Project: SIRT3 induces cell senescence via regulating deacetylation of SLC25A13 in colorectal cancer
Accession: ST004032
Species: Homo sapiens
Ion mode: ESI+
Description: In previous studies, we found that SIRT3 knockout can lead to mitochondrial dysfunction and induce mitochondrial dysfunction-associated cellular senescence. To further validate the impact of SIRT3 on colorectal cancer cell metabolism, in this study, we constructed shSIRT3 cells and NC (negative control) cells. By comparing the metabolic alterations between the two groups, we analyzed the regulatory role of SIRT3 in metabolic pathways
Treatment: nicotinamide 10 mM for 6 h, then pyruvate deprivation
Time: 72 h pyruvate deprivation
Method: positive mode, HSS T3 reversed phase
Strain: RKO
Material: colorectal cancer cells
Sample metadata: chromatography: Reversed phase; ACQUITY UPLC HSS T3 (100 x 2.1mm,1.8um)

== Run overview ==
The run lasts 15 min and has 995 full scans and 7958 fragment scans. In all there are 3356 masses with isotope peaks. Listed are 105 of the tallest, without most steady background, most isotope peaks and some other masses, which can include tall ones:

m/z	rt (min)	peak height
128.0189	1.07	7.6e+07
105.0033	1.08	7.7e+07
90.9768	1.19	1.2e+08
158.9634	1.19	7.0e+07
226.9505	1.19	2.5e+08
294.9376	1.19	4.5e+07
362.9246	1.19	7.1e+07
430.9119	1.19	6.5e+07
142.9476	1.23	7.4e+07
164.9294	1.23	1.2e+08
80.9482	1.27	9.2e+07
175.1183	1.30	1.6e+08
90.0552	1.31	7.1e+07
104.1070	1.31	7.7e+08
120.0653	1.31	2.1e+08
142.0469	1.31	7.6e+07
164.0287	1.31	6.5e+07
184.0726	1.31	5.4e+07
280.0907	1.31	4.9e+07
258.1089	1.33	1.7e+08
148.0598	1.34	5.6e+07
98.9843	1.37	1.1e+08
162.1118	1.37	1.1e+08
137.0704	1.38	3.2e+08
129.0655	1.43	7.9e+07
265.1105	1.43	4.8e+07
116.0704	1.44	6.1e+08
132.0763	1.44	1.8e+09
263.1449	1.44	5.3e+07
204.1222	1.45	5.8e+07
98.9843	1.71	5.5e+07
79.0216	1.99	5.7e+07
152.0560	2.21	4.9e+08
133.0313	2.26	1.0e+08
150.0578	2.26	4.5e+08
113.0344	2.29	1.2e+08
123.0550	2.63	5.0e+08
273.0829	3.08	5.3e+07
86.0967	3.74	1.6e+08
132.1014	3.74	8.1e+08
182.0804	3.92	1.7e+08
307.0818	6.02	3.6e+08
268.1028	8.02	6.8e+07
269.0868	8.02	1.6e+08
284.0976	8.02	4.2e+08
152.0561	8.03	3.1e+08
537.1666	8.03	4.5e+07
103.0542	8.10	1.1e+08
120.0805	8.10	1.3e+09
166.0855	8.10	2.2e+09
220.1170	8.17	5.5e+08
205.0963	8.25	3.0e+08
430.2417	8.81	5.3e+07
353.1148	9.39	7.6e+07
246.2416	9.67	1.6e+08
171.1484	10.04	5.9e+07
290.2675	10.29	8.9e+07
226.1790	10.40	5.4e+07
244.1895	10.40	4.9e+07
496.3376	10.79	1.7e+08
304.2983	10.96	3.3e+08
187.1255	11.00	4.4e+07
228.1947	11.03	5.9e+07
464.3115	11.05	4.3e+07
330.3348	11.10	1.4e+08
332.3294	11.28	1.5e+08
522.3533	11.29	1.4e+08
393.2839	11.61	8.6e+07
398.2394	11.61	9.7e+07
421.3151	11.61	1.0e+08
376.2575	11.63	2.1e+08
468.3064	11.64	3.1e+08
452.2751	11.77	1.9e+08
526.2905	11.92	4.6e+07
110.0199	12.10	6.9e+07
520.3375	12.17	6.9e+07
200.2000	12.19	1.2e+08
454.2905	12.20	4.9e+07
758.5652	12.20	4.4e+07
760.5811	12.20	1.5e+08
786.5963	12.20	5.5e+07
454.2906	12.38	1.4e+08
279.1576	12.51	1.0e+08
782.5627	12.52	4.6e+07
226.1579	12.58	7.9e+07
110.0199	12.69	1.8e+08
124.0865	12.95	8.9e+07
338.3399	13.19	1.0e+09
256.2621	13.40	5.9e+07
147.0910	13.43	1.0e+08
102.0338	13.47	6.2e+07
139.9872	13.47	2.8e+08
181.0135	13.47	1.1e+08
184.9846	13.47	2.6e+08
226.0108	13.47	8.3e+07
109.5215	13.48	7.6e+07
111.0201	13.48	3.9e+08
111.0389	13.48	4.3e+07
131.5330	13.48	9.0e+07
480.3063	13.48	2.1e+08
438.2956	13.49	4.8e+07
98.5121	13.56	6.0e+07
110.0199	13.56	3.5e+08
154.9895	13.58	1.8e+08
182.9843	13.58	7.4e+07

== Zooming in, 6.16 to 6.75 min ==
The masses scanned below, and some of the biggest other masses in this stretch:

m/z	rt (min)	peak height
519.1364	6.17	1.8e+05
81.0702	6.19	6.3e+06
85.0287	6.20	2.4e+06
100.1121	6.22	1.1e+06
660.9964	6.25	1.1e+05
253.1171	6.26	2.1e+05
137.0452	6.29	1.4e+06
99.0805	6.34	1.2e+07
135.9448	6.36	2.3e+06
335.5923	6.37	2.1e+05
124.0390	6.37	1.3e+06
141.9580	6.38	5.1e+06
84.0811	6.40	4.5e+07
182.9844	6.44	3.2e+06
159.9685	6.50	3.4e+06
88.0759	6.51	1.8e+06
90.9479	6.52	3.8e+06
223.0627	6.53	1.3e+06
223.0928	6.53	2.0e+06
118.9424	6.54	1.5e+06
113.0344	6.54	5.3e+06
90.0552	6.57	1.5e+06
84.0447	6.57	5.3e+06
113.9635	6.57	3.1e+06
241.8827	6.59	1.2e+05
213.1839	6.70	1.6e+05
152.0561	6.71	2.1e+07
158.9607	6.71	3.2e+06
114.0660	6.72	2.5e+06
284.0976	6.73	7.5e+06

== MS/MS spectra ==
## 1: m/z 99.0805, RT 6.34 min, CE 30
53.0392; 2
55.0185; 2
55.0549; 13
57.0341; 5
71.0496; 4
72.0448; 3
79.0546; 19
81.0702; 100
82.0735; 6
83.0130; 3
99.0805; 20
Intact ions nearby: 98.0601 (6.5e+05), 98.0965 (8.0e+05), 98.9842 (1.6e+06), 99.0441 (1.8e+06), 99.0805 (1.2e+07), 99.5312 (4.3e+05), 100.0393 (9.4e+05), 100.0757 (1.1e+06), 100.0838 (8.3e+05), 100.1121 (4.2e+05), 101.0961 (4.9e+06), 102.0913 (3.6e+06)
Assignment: Ion C6H11O+, likely [M+H]+ of C6H10O; structure open. Confidence 0.79.
Chance of each structure for C6H10O [M+H]+: Cyclohexanone, O=C1CCCCC1 0.25; 3-methylcyclopentanone, CC1CCC(=O)C1 0.08; 4-hexen-3-one, CC=CC(=O)CC 0.07; something else 0.60
Assigned peaks: 55.0549 C4H7+ (C2H4O lost); 57.0341 C3H5O+ (C3H6 lost); 81.0702 C6H9+ (H2O lost); 99.0805 C6H11O+ precursor

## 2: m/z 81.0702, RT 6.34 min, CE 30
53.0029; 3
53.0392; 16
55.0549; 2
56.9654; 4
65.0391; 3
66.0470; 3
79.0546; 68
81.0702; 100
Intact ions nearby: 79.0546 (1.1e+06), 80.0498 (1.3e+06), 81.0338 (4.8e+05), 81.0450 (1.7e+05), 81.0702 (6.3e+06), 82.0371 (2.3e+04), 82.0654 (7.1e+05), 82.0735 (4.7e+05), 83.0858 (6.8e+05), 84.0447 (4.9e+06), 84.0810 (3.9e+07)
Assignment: Precursor loses C2H4 to 53.0392. By mass alone: 79.0546 C6H7+.

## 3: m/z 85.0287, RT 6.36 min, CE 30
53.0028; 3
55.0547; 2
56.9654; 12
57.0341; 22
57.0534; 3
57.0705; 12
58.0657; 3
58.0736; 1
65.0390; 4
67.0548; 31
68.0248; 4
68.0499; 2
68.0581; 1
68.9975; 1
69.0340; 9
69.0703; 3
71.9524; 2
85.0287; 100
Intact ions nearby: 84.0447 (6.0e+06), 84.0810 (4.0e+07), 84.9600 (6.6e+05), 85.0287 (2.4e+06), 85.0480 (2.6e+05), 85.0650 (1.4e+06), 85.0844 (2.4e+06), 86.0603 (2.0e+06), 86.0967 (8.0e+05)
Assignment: Precursor loses CO to 57.0341. By mass alone: 69.0340 C4H5O+. The spectrum may be mixed.

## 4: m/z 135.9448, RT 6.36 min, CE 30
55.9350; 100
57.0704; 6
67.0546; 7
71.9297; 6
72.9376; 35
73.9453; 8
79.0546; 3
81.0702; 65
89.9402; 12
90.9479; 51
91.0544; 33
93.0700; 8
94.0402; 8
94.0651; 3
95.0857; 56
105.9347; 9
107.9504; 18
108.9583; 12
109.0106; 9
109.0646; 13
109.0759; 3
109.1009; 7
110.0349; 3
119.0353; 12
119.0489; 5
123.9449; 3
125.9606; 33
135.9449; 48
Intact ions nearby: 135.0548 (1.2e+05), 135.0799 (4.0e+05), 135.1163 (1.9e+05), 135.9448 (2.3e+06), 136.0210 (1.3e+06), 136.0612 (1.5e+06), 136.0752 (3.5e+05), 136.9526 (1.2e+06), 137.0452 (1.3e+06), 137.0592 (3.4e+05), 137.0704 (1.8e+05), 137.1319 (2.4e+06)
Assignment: Reads as inorganic or metal-containing ion. Confidence 0.80. The spectrum may be mixed.

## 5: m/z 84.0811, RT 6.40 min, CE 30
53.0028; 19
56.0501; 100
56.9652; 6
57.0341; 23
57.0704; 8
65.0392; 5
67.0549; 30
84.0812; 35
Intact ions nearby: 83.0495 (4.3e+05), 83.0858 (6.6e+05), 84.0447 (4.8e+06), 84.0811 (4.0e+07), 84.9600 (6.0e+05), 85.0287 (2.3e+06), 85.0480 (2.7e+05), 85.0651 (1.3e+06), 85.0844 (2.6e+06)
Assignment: Ion C5H10N+, likely [M+H]+ of C5H9N; structure open. Confidence 0.72.
Chance of each structure for C5H9N [M+H]+: Pentanenitrile, CCCCC#N 0.31; 2-methyl-3-methylideneazetidine, C=C1CNC1C 0.04; something else 0.65
Assigned peaks: 56.0501 C3H6N+ (C2H4 lost); 57.0704 C4H9+ (HCN lost); 67.0549 C5H7+ (NH3 lost); 84.0812 C5H10N+ precursor

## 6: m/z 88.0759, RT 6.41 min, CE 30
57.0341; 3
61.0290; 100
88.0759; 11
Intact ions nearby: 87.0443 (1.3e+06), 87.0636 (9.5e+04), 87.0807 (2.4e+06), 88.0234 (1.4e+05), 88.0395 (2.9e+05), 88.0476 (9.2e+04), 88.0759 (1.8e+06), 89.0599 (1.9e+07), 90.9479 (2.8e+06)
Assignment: Ion formula probably C4H10NO+. Much of the strong signal is not assigned to this ion.

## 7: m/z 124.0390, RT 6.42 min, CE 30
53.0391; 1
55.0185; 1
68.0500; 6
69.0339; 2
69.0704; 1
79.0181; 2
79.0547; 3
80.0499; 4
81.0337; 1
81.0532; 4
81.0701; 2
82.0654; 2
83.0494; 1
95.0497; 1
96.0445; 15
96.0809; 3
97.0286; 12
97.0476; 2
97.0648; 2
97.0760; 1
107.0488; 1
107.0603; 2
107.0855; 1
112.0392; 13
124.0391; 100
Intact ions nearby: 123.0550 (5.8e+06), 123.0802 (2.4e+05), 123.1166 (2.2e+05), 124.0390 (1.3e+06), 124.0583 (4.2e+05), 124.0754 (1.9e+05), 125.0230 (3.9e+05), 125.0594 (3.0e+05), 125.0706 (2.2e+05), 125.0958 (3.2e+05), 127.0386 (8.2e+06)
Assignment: Ion formula probably C6H6NO2+. Confidence 0.61.
Assigned peaks: 53.0391 C4H5+ (C2HNO2 lost); 55.0185 C3H3O+ (C3H3NO lost); 68.0500 C4H6N+ (C2O2 lost); 69.0339 C4H5O+ (C2HNO lost); 79.0181 C5H3O+ (CH3NO lost); 80.0499 C5H6N+ (CO2 lost); 96.0445 C5H6NO+ (CO lost); 97.0286 C5H5O2+ (HCN lost); 124.0391 C6H6NO2+ precursor

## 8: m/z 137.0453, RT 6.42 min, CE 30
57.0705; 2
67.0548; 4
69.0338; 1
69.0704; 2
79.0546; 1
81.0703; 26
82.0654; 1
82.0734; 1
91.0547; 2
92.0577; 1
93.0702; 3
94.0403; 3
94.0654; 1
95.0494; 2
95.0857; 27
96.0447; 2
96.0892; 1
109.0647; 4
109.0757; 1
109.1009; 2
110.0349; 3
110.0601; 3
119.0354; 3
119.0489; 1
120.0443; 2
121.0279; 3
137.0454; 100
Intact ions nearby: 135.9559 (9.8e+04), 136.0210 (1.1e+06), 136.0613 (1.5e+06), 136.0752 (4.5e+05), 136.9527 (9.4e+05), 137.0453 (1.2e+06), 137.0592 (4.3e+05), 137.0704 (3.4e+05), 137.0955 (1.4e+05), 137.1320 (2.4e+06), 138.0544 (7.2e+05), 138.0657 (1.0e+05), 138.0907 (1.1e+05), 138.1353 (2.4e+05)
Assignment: Ion formula C5H5N4O+; adduct and structure open. The spectrum may be mixed.

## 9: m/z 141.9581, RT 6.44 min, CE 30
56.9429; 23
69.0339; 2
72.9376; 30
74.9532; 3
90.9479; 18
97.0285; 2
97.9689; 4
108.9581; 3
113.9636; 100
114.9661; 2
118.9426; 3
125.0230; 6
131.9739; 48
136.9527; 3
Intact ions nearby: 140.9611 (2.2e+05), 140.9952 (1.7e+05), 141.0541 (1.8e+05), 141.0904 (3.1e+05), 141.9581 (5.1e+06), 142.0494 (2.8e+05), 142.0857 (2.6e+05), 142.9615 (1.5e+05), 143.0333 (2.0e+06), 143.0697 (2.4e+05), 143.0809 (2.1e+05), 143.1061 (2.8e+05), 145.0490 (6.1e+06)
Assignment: Reads as inorganic or metal-containing ion. Confidence 0.80.

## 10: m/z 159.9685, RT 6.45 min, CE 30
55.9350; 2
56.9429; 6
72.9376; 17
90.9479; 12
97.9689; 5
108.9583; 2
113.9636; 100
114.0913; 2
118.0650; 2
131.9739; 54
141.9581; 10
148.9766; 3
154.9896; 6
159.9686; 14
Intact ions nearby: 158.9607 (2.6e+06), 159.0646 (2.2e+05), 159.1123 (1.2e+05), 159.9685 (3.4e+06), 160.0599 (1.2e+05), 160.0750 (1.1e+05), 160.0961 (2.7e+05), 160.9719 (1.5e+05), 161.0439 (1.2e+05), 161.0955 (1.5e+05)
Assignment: Reads as inorganic or metal-containing ion. Confidence 0.80.

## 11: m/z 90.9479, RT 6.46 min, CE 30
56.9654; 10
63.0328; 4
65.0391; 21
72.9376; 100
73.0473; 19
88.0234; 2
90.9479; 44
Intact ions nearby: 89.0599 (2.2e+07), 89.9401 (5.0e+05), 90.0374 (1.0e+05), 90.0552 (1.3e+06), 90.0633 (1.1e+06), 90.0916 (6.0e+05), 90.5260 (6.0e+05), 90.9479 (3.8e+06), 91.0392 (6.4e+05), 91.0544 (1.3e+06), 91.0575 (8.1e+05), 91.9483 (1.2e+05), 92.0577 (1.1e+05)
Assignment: Precursor loses H2O to 72.9376.

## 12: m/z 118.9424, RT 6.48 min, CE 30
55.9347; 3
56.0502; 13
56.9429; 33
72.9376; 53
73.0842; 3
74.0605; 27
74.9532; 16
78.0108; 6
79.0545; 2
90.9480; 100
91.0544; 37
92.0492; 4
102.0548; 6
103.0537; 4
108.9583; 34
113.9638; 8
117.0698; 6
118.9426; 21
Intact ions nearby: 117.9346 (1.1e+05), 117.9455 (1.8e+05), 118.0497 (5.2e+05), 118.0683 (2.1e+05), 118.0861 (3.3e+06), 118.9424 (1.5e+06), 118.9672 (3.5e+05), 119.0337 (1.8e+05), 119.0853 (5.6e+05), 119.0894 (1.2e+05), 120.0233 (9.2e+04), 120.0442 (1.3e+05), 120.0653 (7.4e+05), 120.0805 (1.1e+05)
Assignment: Reads as inorganic or metal-containing ion. Confidence 0.80.

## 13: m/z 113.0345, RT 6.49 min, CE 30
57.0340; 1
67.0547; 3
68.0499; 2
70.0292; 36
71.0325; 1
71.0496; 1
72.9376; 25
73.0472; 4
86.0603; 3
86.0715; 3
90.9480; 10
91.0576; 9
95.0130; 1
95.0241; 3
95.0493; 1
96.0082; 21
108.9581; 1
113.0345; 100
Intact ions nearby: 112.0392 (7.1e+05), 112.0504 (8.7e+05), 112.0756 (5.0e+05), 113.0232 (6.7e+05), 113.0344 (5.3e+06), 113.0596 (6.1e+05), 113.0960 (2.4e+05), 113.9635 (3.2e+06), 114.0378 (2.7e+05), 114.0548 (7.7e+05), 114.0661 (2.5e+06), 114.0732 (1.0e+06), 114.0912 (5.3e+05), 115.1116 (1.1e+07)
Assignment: [M+H]+ of C4H4N2O2; best candidate, uncertain: Uracil, O=c1cc[nH]c(=O)[nH]1. Confidence 0.54. Likely class: Diazines.
Chance of each structure for C4H4N2O2 [M+H]+: Uracil, O=c1cc[nH]c(=O)[nH]1 0.54; something else 0.46
Assigned peaks: 70.0292 C3H4NO+ (HNCO lost); 95.0241 C4H3N2O+ (H2O lost); 96.0082 C4H2NO2+ (NH3 lost); 113.0345 C4H5N2O2+ precursor

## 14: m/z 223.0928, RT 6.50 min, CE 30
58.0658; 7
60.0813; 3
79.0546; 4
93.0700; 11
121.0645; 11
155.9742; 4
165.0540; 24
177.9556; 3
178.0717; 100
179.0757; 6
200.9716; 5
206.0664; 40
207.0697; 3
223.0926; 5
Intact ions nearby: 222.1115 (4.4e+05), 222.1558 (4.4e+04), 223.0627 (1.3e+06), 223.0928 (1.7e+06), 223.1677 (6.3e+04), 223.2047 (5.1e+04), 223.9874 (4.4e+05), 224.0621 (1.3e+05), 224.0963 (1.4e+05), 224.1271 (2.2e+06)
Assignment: Ion formula probably C8H11N6O2+. Confidence 0.56.
Assigned peaks: 58.0658 C3H8N+ (C5H3N5O2 lost); 165.0540 C7H7N3O2+•; 178.0717 C7H8N5O+ (CH3NO lost); 206.0664 C8H8N5O2+ (NH3 lost); 223.0926 C8H11N6O2+ precursor

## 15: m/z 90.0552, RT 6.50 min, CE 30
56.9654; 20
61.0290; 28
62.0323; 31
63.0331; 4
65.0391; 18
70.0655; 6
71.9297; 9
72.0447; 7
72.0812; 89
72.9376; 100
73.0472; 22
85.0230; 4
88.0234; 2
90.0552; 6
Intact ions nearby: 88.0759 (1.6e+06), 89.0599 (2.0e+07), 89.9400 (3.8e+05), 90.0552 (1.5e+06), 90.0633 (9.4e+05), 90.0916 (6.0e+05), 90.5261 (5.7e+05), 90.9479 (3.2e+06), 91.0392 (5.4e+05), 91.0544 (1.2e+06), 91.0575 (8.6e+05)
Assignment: By mass alone: 72.0447 C3H6NO+, 61.0290 C2H5O2+. The spectrum may be mixed.

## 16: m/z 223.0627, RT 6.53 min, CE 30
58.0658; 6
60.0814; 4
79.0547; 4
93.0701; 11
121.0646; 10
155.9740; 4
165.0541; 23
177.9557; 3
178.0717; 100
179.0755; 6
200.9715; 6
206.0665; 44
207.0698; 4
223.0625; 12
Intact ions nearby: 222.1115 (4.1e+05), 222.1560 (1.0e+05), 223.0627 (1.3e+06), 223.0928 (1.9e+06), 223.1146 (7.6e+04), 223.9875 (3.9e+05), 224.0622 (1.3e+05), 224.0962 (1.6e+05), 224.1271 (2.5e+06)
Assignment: By mass alone: 121.0646 C8H9O+, 93.0701 C7H9+. The spectrum may be mixed.

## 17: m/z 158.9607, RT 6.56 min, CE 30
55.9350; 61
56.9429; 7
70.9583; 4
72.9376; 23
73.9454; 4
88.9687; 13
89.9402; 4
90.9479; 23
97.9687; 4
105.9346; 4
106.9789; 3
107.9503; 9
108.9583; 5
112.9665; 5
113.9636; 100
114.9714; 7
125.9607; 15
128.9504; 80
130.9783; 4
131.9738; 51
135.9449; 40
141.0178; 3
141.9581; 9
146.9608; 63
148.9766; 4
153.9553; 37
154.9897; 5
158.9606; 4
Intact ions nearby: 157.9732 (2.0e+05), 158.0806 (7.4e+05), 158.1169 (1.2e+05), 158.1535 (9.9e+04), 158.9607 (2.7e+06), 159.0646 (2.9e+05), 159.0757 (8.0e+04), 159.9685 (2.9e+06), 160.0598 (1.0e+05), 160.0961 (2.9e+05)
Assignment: Reads as inorganic or metal-containing ion. Confidence 0.80.

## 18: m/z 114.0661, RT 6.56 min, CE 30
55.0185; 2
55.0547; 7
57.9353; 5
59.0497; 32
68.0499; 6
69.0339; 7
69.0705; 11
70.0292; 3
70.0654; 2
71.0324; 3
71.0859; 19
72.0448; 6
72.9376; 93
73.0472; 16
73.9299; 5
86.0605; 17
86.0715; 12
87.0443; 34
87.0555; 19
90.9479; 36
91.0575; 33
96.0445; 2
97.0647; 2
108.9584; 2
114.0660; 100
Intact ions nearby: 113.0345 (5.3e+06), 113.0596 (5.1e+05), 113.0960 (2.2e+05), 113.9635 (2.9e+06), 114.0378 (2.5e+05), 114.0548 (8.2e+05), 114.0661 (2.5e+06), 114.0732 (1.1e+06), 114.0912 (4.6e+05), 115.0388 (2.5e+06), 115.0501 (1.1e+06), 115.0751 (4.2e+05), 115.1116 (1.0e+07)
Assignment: Ion formula probably C4H8N3O+. The spectrum may be mixed.

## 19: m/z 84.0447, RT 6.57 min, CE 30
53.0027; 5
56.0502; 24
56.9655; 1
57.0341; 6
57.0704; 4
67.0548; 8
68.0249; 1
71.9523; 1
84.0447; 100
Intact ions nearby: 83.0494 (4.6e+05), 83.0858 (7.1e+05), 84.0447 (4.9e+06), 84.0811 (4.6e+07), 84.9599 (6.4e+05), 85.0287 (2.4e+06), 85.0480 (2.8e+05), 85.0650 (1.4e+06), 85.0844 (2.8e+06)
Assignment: Ion C4H6NO+, likely [M+H]+ of C4H5NO; structure open. Confidence 0.75. The spectrum may be mixed.
Assigned peaks: 53.0027 C3HO+ (CH5N lost); 56.0502 C3H6N+ (CO lost); 57.0341 C3H5O+ (HCN lost); 84.0447 C4H6NO+ precursor

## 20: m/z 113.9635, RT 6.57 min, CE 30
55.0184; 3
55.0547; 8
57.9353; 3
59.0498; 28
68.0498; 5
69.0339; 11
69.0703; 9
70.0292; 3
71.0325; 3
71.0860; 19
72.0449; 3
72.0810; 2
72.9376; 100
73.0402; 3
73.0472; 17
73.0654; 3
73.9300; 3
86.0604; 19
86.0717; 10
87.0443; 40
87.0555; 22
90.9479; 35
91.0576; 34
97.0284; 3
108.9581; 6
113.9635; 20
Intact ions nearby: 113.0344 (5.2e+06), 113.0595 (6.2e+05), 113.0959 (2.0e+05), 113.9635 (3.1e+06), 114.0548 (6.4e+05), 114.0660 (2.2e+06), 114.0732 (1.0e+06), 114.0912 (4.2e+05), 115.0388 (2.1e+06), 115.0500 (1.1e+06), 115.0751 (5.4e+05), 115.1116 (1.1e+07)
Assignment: Unknown. The spectrum may be mixed.

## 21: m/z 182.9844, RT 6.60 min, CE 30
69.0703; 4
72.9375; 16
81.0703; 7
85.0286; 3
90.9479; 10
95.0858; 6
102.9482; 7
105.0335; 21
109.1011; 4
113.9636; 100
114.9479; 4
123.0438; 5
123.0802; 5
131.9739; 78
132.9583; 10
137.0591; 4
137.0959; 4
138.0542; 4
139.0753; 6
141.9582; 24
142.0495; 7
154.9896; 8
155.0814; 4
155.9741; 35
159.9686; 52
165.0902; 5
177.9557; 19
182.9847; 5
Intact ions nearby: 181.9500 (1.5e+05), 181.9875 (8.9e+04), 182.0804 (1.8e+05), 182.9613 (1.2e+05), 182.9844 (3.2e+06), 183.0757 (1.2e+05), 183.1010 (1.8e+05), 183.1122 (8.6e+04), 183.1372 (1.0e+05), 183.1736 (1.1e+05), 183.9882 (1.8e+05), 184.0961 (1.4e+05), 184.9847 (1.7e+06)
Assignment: Precursor loses HCN to 155.9741.

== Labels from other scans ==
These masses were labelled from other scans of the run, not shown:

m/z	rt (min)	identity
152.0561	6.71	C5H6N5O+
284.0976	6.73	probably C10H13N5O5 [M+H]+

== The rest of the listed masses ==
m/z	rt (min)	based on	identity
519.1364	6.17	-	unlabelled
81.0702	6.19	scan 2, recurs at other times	unlabelled (perhaps background, or a peak's tail)
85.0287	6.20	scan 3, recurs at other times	unlabelled (perhaps background, or a peak's tail)
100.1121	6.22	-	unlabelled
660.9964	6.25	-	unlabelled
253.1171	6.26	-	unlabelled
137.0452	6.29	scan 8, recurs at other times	probably C5H5N4O+ (the spectrum may be mixed) (perhaps background, or a peak's tail)
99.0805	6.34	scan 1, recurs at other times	probably C6H10O [M+H]+ (perhaps background, or a peak's tail)
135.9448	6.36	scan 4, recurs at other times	probably an inorganic or metal-containing ion (perhaps background, or a peak's tail)
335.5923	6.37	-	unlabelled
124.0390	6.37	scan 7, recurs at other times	tentatively C6H6NO2+ (perhaps background, or a peak's tail)
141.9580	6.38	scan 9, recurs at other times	probably an inorganic or metal-containing ion (perhaps background, or a peak's tail)
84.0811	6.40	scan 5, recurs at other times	probably C5H9N [M+H]+ (perhaps background, or a peak's tail)
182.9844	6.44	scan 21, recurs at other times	unlabelled (perhaps background, or a peak's tail)
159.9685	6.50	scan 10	probably an inorganic or metal-containing ion
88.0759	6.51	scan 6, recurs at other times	tentatively C4H10NO+ (the spectrum may be mixed) (perhaps background, or a peak's tail)
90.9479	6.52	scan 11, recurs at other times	unlabelled (perhaps background, or a peak's tail)
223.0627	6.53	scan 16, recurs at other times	unlabelled (perhaps background, or a peak's tail)
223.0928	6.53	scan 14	tentatively C8H11N6O2+
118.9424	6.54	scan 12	probably an inorganic or metal-containing ion
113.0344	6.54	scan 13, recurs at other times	tentatively Uracil, C4H4N2O2 [M+H]+ (perhaps background, or a peak's tail)
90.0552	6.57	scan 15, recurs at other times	unlabelled (perhaps background, or a peak's tail)
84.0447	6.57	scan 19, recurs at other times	probably C4H5NO [M+H]+ (the spectrum may be mixed) (perhaps background, or a peak's tail)
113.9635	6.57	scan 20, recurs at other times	unlabelled (perhaps background, or a peak's tail)
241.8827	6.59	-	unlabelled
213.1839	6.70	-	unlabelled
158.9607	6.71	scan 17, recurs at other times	probably an inorganic or metal-containing ion (perhaps background, or a peak's tail)
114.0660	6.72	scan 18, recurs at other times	tentatively C4H8N3O+ (the spectrum may be mixed) (perhaps background, or a peak's tail)